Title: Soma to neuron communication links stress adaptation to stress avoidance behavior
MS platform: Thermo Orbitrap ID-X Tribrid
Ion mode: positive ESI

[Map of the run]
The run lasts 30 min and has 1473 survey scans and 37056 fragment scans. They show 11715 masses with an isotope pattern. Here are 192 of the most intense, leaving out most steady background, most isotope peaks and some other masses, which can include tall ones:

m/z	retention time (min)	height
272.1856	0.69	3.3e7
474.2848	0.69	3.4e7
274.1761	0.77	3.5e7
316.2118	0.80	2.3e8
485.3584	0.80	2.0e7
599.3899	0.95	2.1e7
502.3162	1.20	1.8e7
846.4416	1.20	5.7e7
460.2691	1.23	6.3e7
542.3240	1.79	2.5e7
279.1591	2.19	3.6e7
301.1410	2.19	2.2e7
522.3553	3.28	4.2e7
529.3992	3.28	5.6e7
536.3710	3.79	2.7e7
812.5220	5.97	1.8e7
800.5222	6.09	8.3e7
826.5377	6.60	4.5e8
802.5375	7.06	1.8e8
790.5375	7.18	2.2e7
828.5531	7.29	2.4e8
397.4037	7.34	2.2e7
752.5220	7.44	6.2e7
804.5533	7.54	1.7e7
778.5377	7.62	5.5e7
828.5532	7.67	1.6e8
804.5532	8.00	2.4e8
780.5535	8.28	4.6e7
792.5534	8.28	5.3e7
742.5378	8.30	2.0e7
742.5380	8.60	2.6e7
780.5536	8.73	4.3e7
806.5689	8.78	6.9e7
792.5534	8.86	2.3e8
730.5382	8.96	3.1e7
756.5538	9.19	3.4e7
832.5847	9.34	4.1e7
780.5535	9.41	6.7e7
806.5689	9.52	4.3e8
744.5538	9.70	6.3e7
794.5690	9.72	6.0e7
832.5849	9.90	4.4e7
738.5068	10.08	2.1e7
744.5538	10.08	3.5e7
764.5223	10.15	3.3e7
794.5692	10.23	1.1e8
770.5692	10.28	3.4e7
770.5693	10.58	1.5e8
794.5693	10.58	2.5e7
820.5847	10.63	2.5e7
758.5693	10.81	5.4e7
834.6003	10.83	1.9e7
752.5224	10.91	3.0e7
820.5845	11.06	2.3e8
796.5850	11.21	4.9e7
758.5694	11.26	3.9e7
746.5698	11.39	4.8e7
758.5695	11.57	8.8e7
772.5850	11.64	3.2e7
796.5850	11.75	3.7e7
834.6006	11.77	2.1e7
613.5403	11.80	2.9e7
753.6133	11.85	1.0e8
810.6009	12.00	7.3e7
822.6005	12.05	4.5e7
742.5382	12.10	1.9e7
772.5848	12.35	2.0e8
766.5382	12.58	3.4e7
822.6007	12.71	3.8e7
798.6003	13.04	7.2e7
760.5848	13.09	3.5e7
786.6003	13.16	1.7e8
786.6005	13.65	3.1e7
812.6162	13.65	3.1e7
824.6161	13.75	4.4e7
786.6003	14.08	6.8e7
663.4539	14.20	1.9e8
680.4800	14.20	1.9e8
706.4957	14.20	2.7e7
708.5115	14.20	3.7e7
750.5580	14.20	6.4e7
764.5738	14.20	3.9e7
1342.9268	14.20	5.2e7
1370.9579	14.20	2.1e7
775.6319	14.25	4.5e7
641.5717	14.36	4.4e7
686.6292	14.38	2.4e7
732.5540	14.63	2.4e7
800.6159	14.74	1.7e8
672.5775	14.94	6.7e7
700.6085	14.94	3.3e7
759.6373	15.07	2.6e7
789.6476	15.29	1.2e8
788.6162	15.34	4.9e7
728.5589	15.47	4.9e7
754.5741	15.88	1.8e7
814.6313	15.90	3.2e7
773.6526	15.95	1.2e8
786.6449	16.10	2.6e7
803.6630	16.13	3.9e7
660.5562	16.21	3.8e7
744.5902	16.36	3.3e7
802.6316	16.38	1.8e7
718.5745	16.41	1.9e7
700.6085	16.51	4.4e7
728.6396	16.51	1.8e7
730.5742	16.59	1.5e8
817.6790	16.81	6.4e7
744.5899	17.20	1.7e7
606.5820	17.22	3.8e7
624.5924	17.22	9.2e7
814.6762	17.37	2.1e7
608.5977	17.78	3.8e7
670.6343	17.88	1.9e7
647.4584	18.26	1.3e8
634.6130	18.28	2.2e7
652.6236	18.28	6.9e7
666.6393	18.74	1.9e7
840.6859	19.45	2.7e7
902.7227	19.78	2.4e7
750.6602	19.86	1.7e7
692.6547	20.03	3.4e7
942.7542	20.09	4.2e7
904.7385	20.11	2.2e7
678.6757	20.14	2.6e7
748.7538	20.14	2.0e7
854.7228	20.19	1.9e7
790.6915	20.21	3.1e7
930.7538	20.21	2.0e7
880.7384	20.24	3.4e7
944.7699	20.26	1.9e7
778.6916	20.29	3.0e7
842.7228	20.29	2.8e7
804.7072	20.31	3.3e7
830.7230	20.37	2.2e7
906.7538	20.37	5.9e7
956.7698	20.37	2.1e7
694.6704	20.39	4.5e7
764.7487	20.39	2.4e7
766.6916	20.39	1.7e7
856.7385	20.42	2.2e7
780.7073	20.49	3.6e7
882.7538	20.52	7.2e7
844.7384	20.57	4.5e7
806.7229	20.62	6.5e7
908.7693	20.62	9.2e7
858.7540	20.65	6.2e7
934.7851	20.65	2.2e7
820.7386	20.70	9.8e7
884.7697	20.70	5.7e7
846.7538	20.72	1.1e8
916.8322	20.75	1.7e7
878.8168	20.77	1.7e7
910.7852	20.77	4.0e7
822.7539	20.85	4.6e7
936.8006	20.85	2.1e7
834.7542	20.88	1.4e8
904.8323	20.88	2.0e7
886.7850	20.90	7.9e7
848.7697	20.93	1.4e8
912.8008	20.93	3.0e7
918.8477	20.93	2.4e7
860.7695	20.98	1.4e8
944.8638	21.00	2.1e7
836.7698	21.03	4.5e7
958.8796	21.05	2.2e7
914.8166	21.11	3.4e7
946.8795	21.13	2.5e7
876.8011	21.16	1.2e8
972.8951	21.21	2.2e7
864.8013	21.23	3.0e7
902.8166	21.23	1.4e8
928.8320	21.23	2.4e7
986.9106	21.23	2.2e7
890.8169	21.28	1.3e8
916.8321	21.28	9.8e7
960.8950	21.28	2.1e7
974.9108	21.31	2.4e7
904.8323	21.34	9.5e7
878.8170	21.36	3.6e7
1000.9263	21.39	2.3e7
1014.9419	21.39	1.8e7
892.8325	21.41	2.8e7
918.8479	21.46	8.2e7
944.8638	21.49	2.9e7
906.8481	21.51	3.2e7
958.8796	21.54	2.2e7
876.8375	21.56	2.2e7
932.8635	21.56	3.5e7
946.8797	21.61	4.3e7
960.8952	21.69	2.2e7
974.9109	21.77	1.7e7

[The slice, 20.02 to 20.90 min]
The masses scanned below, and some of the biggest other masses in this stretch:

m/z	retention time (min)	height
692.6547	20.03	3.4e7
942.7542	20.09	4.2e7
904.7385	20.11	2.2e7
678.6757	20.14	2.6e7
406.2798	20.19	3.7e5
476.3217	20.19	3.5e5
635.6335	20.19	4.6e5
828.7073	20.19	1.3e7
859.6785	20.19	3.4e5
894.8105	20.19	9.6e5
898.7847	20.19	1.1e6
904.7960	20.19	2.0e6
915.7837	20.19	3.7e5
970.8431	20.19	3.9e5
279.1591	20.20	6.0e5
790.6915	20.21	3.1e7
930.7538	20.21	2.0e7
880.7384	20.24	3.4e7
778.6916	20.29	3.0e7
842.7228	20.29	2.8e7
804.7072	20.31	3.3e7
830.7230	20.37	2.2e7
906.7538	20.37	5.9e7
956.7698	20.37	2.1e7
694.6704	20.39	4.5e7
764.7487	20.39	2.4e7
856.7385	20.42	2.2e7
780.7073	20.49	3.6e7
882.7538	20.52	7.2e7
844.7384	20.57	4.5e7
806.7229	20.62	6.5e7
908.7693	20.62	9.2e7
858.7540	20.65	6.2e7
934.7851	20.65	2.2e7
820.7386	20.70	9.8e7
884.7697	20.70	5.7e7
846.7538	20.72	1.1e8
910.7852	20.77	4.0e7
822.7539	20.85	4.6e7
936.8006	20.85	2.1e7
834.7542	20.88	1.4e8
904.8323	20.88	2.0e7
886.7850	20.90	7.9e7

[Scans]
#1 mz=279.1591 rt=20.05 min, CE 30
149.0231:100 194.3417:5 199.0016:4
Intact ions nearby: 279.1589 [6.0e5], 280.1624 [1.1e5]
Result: Composition C16H23O4+; not identified further. A better scan would help confirm this.
Possible structures for C16H22O4 [M+H]+ (probability):
  Dibutyl phthalate, CCCCOC(=O)c1ccccc1C(=O)OCCCC 29%
  Diisobutyl phthalate, CC(C)COC(=O)c1ccccc1C(=O)OCC(C)C 10%
  Octyl hydrogen phthalate, CCCCCCCCOC(=O)c1ccccc1C(=O)O 8%
  none of these 53%
Peak assignments:
  149.0231 = C8H5O3+ loss of C8H18O

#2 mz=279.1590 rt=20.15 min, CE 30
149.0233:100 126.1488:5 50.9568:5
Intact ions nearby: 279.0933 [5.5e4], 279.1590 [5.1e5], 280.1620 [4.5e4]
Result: Composition C16H23O4+; not identified further. Class: Benzene and substituted derivatives.
Possible structures for C16H22O4 [M+H]+ (probability):
  Dibutyl phthalate, CCCCOC(=O)c1ccccc1C(=O)OCCCC 26%
  Diisobutyl phthalate, CC(C)COC(=O)c1ccccc1C(=O)OCC(C)C 5%
  Octyl hydrogen phthalate, CCCCCCCCOC(=O)c1ccccc1C(=O)O 4%
  none of these 65%
Peak assignments:
  149.0233 = C8H5O3+ loss of C8H18O

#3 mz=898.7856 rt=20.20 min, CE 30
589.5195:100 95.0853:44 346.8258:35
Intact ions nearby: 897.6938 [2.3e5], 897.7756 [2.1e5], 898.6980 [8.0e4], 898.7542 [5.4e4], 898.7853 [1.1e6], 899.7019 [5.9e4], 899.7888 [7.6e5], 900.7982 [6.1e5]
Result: Composition C57H104NO6+; not identified further.
Peak assignments:
  589.5195 = C38H69O4+
  95.0853 = C7H11+

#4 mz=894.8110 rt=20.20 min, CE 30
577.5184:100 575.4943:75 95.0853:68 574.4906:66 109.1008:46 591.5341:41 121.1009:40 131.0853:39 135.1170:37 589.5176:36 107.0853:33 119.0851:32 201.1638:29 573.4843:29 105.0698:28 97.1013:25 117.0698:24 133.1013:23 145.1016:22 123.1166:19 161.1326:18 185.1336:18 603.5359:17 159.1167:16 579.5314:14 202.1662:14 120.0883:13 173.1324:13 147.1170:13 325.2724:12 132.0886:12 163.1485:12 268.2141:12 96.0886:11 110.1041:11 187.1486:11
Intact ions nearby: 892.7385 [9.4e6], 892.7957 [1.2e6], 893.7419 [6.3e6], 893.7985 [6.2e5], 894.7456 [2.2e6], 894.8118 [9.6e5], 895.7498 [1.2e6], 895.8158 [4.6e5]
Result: Best ion formula, uncertain: C55H108NO7+. The spectrum may be mixed.
Peak assignments:
  591.5341 = C38H71O4+
  577.5184 = C37H69O4+
  325.2724 = C20H37O3+
  201.1638 = C15H21+
  187.1486 = C14H19+
  173.1324 = C13H17+
  163.1485 = C12H19+
  161.1326 = C12H17+
  159.1167 = C12H15+
  147.1170 = C11H15+
  145.1016 = C11H13+
  135.1170 = C10H15+
  133.1013 = C10H13+
  131.0853 = C10H11+
  123.1166 = C9H15+
  121.1009 = C9H13+
  119.0851 = C9H11+
  117.0698 = C9H9+
  109.1008 = C8H13+
  107.0853 = C8H11+
  105.0698 = C8H9+
  97.1013 = C7H13+
  95.0853 = C7H11+

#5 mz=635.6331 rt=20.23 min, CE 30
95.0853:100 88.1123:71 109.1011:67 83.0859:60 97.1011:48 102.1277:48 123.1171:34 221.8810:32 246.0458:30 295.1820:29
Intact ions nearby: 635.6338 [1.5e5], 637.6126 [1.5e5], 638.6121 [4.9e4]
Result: Composition C42H83O3+; not identified further. Another ion of the same compound would help confirm this.
Peak assignments:
  123.1171 = C9H15+
  109.1011 = C8H13+
  97.1011 = C7H13+
  95.0853 = C7H11+
  83.0859 = C6H11+

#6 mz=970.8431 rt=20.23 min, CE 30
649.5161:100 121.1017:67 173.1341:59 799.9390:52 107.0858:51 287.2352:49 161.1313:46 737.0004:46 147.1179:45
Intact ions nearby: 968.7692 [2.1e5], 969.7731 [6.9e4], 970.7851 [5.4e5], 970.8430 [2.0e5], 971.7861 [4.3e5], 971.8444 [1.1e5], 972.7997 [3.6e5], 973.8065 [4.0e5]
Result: Best ion formula, uncertain: C61H112NO7+. The spectrum may be mixed.

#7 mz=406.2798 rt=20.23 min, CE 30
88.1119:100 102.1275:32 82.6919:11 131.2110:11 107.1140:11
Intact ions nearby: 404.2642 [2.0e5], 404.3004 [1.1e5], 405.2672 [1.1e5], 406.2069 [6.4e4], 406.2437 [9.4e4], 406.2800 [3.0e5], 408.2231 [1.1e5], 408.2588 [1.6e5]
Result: Best ion formula, uncertain: C20H40NO7+. Another ion of the same compound would help confirm this.
Peak assignments:
  102.1275 = C6H16N+
  88.1119 = C5H14N+

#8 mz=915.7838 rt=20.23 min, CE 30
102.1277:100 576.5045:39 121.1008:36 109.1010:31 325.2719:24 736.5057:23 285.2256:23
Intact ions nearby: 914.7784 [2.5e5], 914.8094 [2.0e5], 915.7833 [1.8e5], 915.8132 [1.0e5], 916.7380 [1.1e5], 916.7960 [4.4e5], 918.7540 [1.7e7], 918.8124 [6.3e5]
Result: Best ion formula, uncertain: C57H104NO7+. What was isolated is the M+1 isotope of that ion.

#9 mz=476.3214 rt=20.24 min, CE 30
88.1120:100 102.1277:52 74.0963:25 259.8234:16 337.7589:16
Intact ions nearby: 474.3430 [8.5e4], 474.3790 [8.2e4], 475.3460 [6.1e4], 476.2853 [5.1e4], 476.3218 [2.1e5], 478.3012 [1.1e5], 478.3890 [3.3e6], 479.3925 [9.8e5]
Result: Tentative formulas, best first: C24H46NO8+ 0.56. Low-mass fragments fit 102.1277 C6H16N+, 88.1120 C5H14N+, 74.0963 C4H12N+.

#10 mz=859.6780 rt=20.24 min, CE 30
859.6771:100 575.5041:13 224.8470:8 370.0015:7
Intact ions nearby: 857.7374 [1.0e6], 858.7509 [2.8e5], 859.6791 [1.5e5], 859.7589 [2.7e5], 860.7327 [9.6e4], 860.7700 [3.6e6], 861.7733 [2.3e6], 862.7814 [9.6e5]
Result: Best ion formula, uncertain: C54H92NaO6+. A better scan would help confirm this. The spectrum may be mixed.

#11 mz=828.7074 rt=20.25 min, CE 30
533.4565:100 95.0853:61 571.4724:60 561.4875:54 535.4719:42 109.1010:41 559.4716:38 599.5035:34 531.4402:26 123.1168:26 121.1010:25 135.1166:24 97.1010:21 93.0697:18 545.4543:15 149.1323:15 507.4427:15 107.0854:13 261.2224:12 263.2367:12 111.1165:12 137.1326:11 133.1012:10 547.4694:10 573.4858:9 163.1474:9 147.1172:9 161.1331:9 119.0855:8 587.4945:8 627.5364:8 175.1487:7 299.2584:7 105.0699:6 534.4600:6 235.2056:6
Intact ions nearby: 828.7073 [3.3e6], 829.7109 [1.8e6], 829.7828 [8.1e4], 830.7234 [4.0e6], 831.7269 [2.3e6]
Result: Level 3: TG 49:5 | C52H90O6 | [M+NH4]+.
Peak assignments:
  599.5035 = C39H67O4+
  573.4858 = C37H65O4+
  571.4724 = C37H63O4+
  561.4875 = C36H65O4+
  559.4716 = C36H63O4+
  545.4543 = C35H61O4+
  535.4719 = C34H63O4+
  533.4565 = C34H61O4+
  531.4402 = C34H59O4+
  507.4427 = C35H57NO+•
  299.2584 = C18H35O3+
  263.2367 = C18H31O+
  235.2056 = C16H27O+
  175.1487 = C13H19+
  163.1474 = C12H19+
  161.1331 = C12H17+
  149.1323 = C11H17+
  147.1172 = C11H15+
  137.1326 = C10H17+
  135.1166 = C10H15+
  133.1012 = C10H13+
  123.1168 = C9H15+
  121.1010 = C9H13+
  119.0855 = C9H11+
  111.1165 = C8H15+
  109.1010 = C8H13+
  107.0854 = C8H11+
  105.0699 = C8H9+
  97.1010 = C7H13+
  95.0853 = C7H11+
  93.0697 = C7H9+

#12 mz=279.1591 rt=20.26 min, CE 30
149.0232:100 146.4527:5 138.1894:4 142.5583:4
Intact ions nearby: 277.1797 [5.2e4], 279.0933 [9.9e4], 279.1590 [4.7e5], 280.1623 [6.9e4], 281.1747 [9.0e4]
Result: C16H23O4+; most likely C16H22O4 as [M+H]+. No structure assigned. A better scan would help confirm this.
Possible structures for C16H22O4 [M+H]+ (probability):
  Dibutyl phthalate, CCCCOC(=O)c1ccccc1C(=O)OCCCC 29%
  Diisobutyl phthalate, CC(C)COC(=O)c1ccccc1C(=O)OCC(C)C 21%
  MEHP, CCCCC(CC)COC(=O)c1ccccc1C(=O)O 5%
  Octyl hydrogen phthalate, CCCCCCCCOC(=O)c1ccccc1C(=O)O 5%
  none of these 40%
Peak assignments:
  149.0232 = C8H5O3+ loss of C8H18O

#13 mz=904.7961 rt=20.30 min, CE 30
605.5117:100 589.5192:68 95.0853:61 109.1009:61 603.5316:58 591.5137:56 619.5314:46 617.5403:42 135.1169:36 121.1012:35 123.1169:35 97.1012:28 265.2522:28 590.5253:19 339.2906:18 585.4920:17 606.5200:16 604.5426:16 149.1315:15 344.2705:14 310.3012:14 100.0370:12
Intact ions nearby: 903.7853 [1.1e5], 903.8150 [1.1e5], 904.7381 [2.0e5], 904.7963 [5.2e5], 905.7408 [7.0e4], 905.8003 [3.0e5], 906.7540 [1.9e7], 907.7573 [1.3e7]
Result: Composition C56H106NO7+; not identified further.
Peak assignments:
  606.5200 = C38H70O5+•
  605.5117 = C38H69O5+
  604.5426 = C39H72O4+•
  589.5192 = C38H69O4+
  344.2705 = C23H36O2+•
  339.2906 = C24H37N+•
  265.2522 = C18H33O+
  149.1315 = C11H17+
  135.1169 = C10H15+
  123.1169 = C9H15+
  121.1012 = C9H13+
  109.1009 = C8H13+
  97.1012 = C7H13+
  95.0853 = C7H11+

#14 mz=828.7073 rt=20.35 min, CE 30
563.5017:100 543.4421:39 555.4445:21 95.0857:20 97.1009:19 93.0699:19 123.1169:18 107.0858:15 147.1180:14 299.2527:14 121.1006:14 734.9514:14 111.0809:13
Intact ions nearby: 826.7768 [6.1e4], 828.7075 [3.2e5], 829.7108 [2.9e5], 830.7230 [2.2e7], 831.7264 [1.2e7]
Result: Best ion formula, uncertain: C52H94NO6+.
Peak assignments:
  563.5017 = C36H67O4+
  123.1169 = C9H15+
  121.1006 = C9H13+
  111.0809 = C7H11O+
  107.0858 = C8H11+
  97.1009 = C7H13+
  95.0857 = C7H11+
  93.0699 = C7H9+

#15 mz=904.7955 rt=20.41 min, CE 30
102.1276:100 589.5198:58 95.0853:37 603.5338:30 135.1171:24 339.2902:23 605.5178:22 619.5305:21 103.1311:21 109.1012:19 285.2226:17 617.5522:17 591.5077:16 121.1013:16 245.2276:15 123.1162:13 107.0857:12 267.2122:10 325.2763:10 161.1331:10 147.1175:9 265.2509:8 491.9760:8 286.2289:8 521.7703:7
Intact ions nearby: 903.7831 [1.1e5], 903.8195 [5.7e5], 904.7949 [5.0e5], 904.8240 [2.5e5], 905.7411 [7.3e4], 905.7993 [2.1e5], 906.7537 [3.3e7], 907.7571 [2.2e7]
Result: Composition C56H106NO7+; not identified further. Class: Glycerolipids. A better scan would help confirm this.
Peak assignments:
  603.5338 = C39H71O4+
  589.5198 = C38H69O4+
  325.2763 = C23H35N+•
  161.1331 = C12H17+
  147.1175 = C11H15+
  135.1171 = C10H15+
  123.1162 = C9H15+
  121.1013 = C9H13+
  109.1012 = C8H13+
  107.0857 = C8H11+
  95.0853 = C7H11+

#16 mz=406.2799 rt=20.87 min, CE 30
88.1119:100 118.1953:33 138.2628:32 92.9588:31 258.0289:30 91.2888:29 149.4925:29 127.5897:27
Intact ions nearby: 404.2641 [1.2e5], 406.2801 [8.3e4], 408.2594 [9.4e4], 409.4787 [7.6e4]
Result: Best ion formula, uncertain: C20H40NO7+. A better scan would help confirm this. Some main peaks are unassigned, so the spectrum may be mixed.

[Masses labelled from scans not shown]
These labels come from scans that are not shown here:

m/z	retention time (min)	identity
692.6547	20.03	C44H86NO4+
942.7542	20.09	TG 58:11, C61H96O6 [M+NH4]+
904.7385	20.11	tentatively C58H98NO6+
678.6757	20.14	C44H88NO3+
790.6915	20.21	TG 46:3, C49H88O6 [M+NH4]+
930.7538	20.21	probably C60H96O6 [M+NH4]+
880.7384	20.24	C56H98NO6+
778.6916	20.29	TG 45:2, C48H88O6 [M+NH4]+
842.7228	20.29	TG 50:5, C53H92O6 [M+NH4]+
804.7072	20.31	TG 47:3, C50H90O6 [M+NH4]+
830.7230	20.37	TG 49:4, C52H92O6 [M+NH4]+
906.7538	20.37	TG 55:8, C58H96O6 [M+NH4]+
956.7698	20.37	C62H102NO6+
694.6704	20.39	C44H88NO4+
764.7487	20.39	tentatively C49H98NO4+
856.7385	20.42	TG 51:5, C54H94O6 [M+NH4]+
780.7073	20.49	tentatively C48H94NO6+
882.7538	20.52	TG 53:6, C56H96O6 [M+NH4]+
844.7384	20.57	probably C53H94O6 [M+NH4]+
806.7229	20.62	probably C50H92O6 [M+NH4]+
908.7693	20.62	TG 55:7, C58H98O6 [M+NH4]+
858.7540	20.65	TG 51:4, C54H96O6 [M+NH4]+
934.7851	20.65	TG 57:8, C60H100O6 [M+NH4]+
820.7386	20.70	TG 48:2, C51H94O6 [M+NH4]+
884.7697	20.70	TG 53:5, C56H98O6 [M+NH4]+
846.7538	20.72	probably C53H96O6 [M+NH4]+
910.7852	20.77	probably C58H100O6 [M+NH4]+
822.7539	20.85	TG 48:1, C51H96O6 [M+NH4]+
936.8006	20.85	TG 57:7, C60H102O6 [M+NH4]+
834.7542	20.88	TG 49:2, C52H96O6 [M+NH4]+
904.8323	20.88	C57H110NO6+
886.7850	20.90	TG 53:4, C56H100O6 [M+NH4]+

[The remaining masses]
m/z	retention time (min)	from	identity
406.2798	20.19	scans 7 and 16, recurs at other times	tentatively C20H40NO7+ (perhaps background, or a peak's tail)
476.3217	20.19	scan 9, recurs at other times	unassigned (perhaps background, or a peak's tail)
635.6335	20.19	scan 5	probably C42H83O3+
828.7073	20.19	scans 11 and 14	TG 49:5, C52H90O6 [M+NH4]+
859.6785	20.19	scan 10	tentatively C54H92NaO6+ (the spectrum may be mixed)
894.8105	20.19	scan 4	tentatively C55H108NO7+ (the spectrum may be mixed)
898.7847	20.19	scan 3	C57H104NO6+
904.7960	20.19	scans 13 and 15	C56H106NO7+
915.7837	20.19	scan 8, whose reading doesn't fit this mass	unassigned
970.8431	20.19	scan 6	tentatively C61H112NO7+ (the spectrum may be mixed)
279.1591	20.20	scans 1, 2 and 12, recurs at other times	probably C16H22O4 [M+H]+ (perhaps background, or a peak's tail)